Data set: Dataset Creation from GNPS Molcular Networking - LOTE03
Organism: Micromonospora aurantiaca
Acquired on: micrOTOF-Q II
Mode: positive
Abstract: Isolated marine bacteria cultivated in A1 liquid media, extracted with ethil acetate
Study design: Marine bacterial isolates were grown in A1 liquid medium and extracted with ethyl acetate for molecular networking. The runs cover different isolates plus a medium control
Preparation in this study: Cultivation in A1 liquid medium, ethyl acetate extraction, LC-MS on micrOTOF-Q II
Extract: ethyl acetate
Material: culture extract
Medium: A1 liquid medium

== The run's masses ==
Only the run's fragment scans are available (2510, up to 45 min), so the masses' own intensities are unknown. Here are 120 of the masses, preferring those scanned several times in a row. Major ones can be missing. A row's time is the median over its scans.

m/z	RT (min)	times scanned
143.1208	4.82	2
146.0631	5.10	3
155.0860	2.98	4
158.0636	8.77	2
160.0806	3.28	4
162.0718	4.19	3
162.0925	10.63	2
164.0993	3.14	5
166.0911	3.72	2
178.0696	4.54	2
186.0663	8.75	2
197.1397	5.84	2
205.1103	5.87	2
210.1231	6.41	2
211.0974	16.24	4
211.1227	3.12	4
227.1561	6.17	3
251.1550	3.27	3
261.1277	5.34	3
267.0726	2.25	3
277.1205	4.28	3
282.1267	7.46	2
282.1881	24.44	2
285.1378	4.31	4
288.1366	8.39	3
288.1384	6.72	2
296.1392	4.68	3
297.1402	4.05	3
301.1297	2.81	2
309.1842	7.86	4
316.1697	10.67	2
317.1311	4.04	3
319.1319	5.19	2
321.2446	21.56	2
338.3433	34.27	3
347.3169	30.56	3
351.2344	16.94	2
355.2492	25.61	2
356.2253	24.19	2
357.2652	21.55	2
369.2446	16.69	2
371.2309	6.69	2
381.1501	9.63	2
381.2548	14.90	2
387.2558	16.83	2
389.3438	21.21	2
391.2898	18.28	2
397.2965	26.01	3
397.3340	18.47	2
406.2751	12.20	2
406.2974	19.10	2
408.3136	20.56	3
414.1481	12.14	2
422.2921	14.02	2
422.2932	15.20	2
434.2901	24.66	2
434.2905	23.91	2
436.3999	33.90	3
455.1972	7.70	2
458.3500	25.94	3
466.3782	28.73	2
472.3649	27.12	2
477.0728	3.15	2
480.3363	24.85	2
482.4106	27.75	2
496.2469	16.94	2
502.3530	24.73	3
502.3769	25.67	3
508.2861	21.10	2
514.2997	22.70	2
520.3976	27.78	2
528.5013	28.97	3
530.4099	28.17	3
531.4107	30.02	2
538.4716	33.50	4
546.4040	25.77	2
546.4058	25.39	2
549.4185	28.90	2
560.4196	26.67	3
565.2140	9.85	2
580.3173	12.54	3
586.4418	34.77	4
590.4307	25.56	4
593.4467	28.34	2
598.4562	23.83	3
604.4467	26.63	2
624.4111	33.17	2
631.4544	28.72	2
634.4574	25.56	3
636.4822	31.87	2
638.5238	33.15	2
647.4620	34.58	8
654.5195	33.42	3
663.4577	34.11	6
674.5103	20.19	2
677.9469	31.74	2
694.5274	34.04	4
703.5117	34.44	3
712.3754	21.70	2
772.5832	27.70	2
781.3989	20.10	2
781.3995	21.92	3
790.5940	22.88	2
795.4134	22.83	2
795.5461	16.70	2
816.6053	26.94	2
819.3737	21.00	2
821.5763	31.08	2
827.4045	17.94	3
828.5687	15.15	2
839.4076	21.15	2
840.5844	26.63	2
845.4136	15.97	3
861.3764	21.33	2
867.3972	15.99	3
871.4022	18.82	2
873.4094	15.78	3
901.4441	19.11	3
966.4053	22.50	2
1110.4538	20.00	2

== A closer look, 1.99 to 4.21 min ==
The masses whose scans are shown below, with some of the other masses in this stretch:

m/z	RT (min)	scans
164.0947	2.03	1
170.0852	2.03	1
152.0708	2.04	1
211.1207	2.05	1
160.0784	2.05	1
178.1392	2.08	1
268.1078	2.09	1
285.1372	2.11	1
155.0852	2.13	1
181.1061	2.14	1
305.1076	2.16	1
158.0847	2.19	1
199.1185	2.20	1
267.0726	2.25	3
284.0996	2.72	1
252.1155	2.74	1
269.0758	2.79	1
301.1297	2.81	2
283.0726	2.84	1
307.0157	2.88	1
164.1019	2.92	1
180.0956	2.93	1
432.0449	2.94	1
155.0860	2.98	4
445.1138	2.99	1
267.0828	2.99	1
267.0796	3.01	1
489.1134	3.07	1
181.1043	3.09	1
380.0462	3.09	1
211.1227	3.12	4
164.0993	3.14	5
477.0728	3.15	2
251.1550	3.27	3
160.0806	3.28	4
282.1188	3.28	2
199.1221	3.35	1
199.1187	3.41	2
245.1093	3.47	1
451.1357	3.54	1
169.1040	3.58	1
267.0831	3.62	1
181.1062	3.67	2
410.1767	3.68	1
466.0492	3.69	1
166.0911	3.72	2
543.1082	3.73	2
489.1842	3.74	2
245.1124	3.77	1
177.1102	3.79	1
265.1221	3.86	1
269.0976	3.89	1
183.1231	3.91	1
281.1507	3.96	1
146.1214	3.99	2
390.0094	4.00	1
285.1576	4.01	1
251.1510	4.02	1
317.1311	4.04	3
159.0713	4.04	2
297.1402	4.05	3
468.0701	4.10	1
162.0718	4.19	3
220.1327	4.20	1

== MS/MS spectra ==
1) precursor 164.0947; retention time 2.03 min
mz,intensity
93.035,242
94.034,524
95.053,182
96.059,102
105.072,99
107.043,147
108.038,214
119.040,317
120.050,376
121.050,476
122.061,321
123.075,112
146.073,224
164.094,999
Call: Best ion formula, uncertain: C7H10N5+. Some main peaks are unassigned, so the spectrum may be mixed.

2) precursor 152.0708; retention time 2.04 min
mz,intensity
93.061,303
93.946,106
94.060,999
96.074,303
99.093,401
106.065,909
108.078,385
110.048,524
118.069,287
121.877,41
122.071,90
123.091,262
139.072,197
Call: C8H10NO2+; most likely C8H9NO2 as [M+H]+. No structure assigned. Some main peaks are unassigned, so the spectrum may be mixed.

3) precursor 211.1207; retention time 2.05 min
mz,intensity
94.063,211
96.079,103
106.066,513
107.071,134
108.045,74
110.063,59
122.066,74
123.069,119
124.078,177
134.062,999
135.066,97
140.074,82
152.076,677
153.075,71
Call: The ion at 106.066 would be the monomer if this is a proton-bound dimer. By mass alone: 124.078 C7H10NO+, 106.066 C7H8N+. No formula scored well. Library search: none.

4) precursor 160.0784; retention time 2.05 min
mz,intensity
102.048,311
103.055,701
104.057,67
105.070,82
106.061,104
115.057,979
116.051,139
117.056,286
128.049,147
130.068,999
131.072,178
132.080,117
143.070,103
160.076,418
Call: C10H10NO+; most likely C10H9NO as [M+H]+. No structure assigned.

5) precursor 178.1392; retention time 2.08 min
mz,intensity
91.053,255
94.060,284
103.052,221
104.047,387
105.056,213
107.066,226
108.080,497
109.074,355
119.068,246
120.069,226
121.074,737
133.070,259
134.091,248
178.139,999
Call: No formula scored well. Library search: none.

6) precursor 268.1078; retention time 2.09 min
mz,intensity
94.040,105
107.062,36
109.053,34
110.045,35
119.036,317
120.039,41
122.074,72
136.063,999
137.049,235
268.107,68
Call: C10H14N5O4+; most likely C10H13N5O4 as [M+H]+. No structure assigned. Estimated probability 0.96. Class: Purine nucleosides.
Peak assignments: 94.040: C4H4N3+ (loss of C6H10N2O4) | 119.036: C5H3N4+ (loss of C5H11NO4) | 268.107: C10H14N5O4+ precursor

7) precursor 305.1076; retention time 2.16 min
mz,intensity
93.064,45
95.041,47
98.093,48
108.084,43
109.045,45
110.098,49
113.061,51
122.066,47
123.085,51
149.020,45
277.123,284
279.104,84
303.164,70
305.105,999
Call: By mass alone: 110.098 C7H12N+. No formula scored well. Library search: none.

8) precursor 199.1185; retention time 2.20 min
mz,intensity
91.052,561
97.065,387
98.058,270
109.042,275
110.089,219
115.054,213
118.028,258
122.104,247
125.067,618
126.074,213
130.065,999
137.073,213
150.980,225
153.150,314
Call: No formula scored well. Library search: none.

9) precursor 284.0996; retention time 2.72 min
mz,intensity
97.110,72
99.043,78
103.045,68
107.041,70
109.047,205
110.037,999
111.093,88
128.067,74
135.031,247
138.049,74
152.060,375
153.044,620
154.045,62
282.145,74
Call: Tentatively Guanosine, Nc1nc2c(ncn2C2OC(CO)C(O)C2O)c(=O)[nH]1 (C10H13N5O5, [M+H]+). Estimated probability 0.58. Class: Purine nucleosides.
Candidates for C10H13N5O5 [M+H]+, with the chance of each: Guanosine, Nc1nc2c(ncn2C2OC(CO)C(O)C2O)c(=O)[nH]1 58% | Nc1nc2c(ncn2C2(O)CC(O)C(CO)O2)c(=O)[nH]1 4% | 2-amino-9-(3,4,5-trihydroxyoxan-2-yl)-1H-purin-6-one, Nc1nc2c(ncn2C2OCC(O)C(O)C2O)c(=O)[nH]1 3% | Crotonoside, Nc1nc(O)nc2c1ncn2C1OC(CO)C(O)C1O 3% | not listed 32%
Peak assignments: 111.093: C6H11N2+ (loss of C4H3N3O5) | 135.031: C5H3N4O+ (loss of C5H11NO4)

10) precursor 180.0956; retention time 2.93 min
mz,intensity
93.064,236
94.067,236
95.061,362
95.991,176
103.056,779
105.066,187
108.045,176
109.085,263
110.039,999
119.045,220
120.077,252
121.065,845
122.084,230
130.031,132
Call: No formula scored well. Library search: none.

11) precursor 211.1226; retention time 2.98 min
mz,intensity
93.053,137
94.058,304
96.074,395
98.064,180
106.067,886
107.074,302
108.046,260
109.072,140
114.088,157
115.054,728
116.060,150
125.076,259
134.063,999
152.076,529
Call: The ion at 106.067 would be the monomer if this is a proton-bound dimer. No formula scored well. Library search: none.

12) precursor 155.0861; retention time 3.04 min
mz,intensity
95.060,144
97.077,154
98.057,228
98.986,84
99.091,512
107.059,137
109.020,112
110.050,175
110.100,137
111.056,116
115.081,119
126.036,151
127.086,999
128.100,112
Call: No formula scored well. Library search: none.

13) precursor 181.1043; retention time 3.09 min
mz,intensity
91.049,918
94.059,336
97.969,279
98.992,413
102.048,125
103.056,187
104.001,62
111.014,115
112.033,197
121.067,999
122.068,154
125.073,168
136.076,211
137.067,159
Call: Neutral losses: C6H6 to 103.056. No formula scored well. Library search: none.

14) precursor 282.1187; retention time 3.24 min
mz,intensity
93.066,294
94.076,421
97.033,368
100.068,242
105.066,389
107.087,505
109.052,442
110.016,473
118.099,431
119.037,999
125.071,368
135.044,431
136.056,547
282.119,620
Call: C11H16N5O4+; most likely C11H15N5O4 as [M+H]+. No structure assigned. This scan alone may not settle the call. Estimated probability 0.72.
Peak assignments: 93.066: C2H9N2O2+ (loss of C9H7N3O2) | 105.066: C3H9N2O2+ (loss of C8H7N3O2) | 107.087: C8H11+ (loss of C3H5N5O4) | 109.052: C4H5N4+ (loss of C7H11NO4) | 125.071: C6H9N2O+ (loss of C5H7N3O3) | 135.044: C8H7O2+ (loss of C3H9N5O2) | 282.119: C11H16N5O4+ precursor

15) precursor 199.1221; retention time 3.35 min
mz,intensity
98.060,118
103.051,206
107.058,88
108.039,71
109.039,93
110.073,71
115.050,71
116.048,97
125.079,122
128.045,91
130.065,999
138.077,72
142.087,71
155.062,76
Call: Tentative formulas, best first: C13H15N2+, score 0.49. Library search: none.

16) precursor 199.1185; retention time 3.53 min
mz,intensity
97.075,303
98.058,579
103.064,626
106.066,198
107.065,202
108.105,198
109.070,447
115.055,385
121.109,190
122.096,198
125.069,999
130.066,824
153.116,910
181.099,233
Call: No formula scored well. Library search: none.

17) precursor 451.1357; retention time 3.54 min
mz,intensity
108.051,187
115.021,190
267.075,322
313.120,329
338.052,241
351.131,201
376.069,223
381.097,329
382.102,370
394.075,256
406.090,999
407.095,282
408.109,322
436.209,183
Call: Tentative formulas, best first: C20H23N2O10+, score 0.13. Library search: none.

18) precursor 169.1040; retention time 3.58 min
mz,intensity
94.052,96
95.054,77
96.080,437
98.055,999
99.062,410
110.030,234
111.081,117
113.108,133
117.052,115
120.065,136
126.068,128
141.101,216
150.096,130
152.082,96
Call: Neutral losses: C3H9N to 110.030. No formula scored well. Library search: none.

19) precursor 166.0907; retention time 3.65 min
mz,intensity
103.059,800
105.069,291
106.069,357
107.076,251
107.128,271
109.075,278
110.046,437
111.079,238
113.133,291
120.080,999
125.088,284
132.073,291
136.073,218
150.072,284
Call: Neutral losses: C2H4O2 to 106.069. No formula scored well. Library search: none.

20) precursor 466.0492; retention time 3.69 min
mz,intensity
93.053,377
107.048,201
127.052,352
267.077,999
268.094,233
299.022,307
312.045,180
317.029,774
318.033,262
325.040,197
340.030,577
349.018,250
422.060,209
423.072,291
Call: Neutral losses: CO2 to 422.060. By mass alone: 93.053 C3H9O3+. No formula scored well. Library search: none.

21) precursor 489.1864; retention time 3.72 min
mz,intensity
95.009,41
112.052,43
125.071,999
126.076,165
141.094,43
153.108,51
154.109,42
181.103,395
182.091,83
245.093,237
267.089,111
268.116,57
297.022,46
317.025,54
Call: Best ion formula, uncertain: C20H33N4O6S2+. This scan alone may not settle the call. Estimated probability 0.77.
Peak assignments: 125.071: C6H9N2O+ | 182.091: C8H12N3O2+ | 317.025: C11H13N2O5S2+ (loss of C9H20N2O)

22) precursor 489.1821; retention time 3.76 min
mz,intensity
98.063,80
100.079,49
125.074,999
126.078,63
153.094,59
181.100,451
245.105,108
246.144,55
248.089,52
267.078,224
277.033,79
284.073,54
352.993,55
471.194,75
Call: Best ion formula, uncertain: C20H33N4O6S2+. This scan alone may not settle the call.

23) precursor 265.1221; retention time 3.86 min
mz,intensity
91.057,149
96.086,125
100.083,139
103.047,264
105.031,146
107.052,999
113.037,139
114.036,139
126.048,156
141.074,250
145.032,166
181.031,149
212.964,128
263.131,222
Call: Best ion formula, uncertain: C13H17N2O4+. This scan alone may not settle the call. Some main peaks are unassigned, so the spectrum may be mixed.

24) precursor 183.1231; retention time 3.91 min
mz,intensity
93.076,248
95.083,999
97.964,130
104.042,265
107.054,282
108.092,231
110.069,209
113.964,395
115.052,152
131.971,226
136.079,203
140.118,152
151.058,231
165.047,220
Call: Neutral losses: HNCO to 140.118, C2H5NO2 to 108.092. No formula scored well. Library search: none.

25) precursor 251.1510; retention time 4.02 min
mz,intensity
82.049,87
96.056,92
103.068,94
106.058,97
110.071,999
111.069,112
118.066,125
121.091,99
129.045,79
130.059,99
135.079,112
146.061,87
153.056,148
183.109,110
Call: Tentative formulas, best first: C11H23O6+, score 0.11. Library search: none.

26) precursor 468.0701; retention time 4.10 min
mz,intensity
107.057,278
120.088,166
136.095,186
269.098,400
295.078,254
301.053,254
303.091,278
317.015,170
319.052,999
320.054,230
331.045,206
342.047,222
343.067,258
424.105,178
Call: No formula scored well. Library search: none.

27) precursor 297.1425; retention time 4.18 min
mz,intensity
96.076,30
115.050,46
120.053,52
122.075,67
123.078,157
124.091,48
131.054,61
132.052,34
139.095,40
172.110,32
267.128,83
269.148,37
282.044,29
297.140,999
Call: Neutral losses: CO to 269.148. No formula scored well. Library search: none.

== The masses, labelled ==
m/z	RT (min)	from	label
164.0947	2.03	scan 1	tentatively C7H10N5+ (the spectrum may be mixed)
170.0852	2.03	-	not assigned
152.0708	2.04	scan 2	probably C8H9NO2 [M+H]+ (the spectrum may be mixed)
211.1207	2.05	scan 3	not assigned
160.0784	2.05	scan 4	probably C10H9NO [M+H]+
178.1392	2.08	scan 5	not assigned
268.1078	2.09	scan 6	probably C10H13N5O4 [M+H]+
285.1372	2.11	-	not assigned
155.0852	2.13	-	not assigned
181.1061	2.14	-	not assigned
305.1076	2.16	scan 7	not assigned
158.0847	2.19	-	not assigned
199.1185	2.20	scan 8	not assigned
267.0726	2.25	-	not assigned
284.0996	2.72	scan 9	tentatively Guanosine, C10H13N5O5 [M+H]+
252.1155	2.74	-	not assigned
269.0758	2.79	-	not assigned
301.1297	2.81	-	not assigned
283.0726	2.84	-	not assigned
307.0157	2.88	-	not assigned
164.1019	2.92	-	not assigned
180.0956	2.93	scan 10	not assigned
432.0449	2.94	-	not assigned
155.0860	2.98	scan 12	not assigned
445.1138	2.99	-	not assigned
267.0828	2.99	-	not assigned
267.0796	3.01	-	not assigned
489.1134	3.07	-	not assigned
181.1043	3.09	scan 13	not assigned
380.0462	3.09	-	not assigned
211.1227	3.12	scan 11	not assigned
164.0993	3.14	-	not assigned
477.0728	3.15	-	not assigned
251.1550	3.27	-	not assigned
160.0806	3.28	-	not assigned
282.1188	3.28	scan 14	probably C11H15N5O4 [M+H]+
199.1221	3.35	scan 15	not assigned
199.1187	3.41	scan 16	not assigned
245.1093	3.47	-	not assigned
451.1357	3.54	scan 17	not assigned
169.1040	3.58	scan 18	not assigned
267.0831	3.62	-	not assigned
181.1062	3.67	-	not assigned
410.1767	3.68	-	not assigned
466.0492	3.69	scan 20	not assigned
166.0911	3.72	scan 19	not assigned
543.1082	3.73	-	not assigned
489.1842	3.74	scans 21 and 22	tentatively C20H33N4O6S2+
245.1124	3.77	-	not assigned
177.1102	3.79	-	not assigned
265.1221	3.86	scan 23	tentatively C13H17N2O4+ (the spectrum may be mixed)
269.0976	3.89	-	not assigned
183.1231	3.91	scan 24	not assigned
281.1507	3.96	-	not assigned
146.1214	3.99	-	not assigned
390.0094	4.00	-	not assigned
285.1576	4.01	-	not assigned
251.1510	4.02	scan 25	not assigned
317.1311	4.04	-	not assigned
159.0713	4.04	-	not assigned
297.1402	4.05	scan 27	not assigned
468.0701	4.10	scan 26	not assigned
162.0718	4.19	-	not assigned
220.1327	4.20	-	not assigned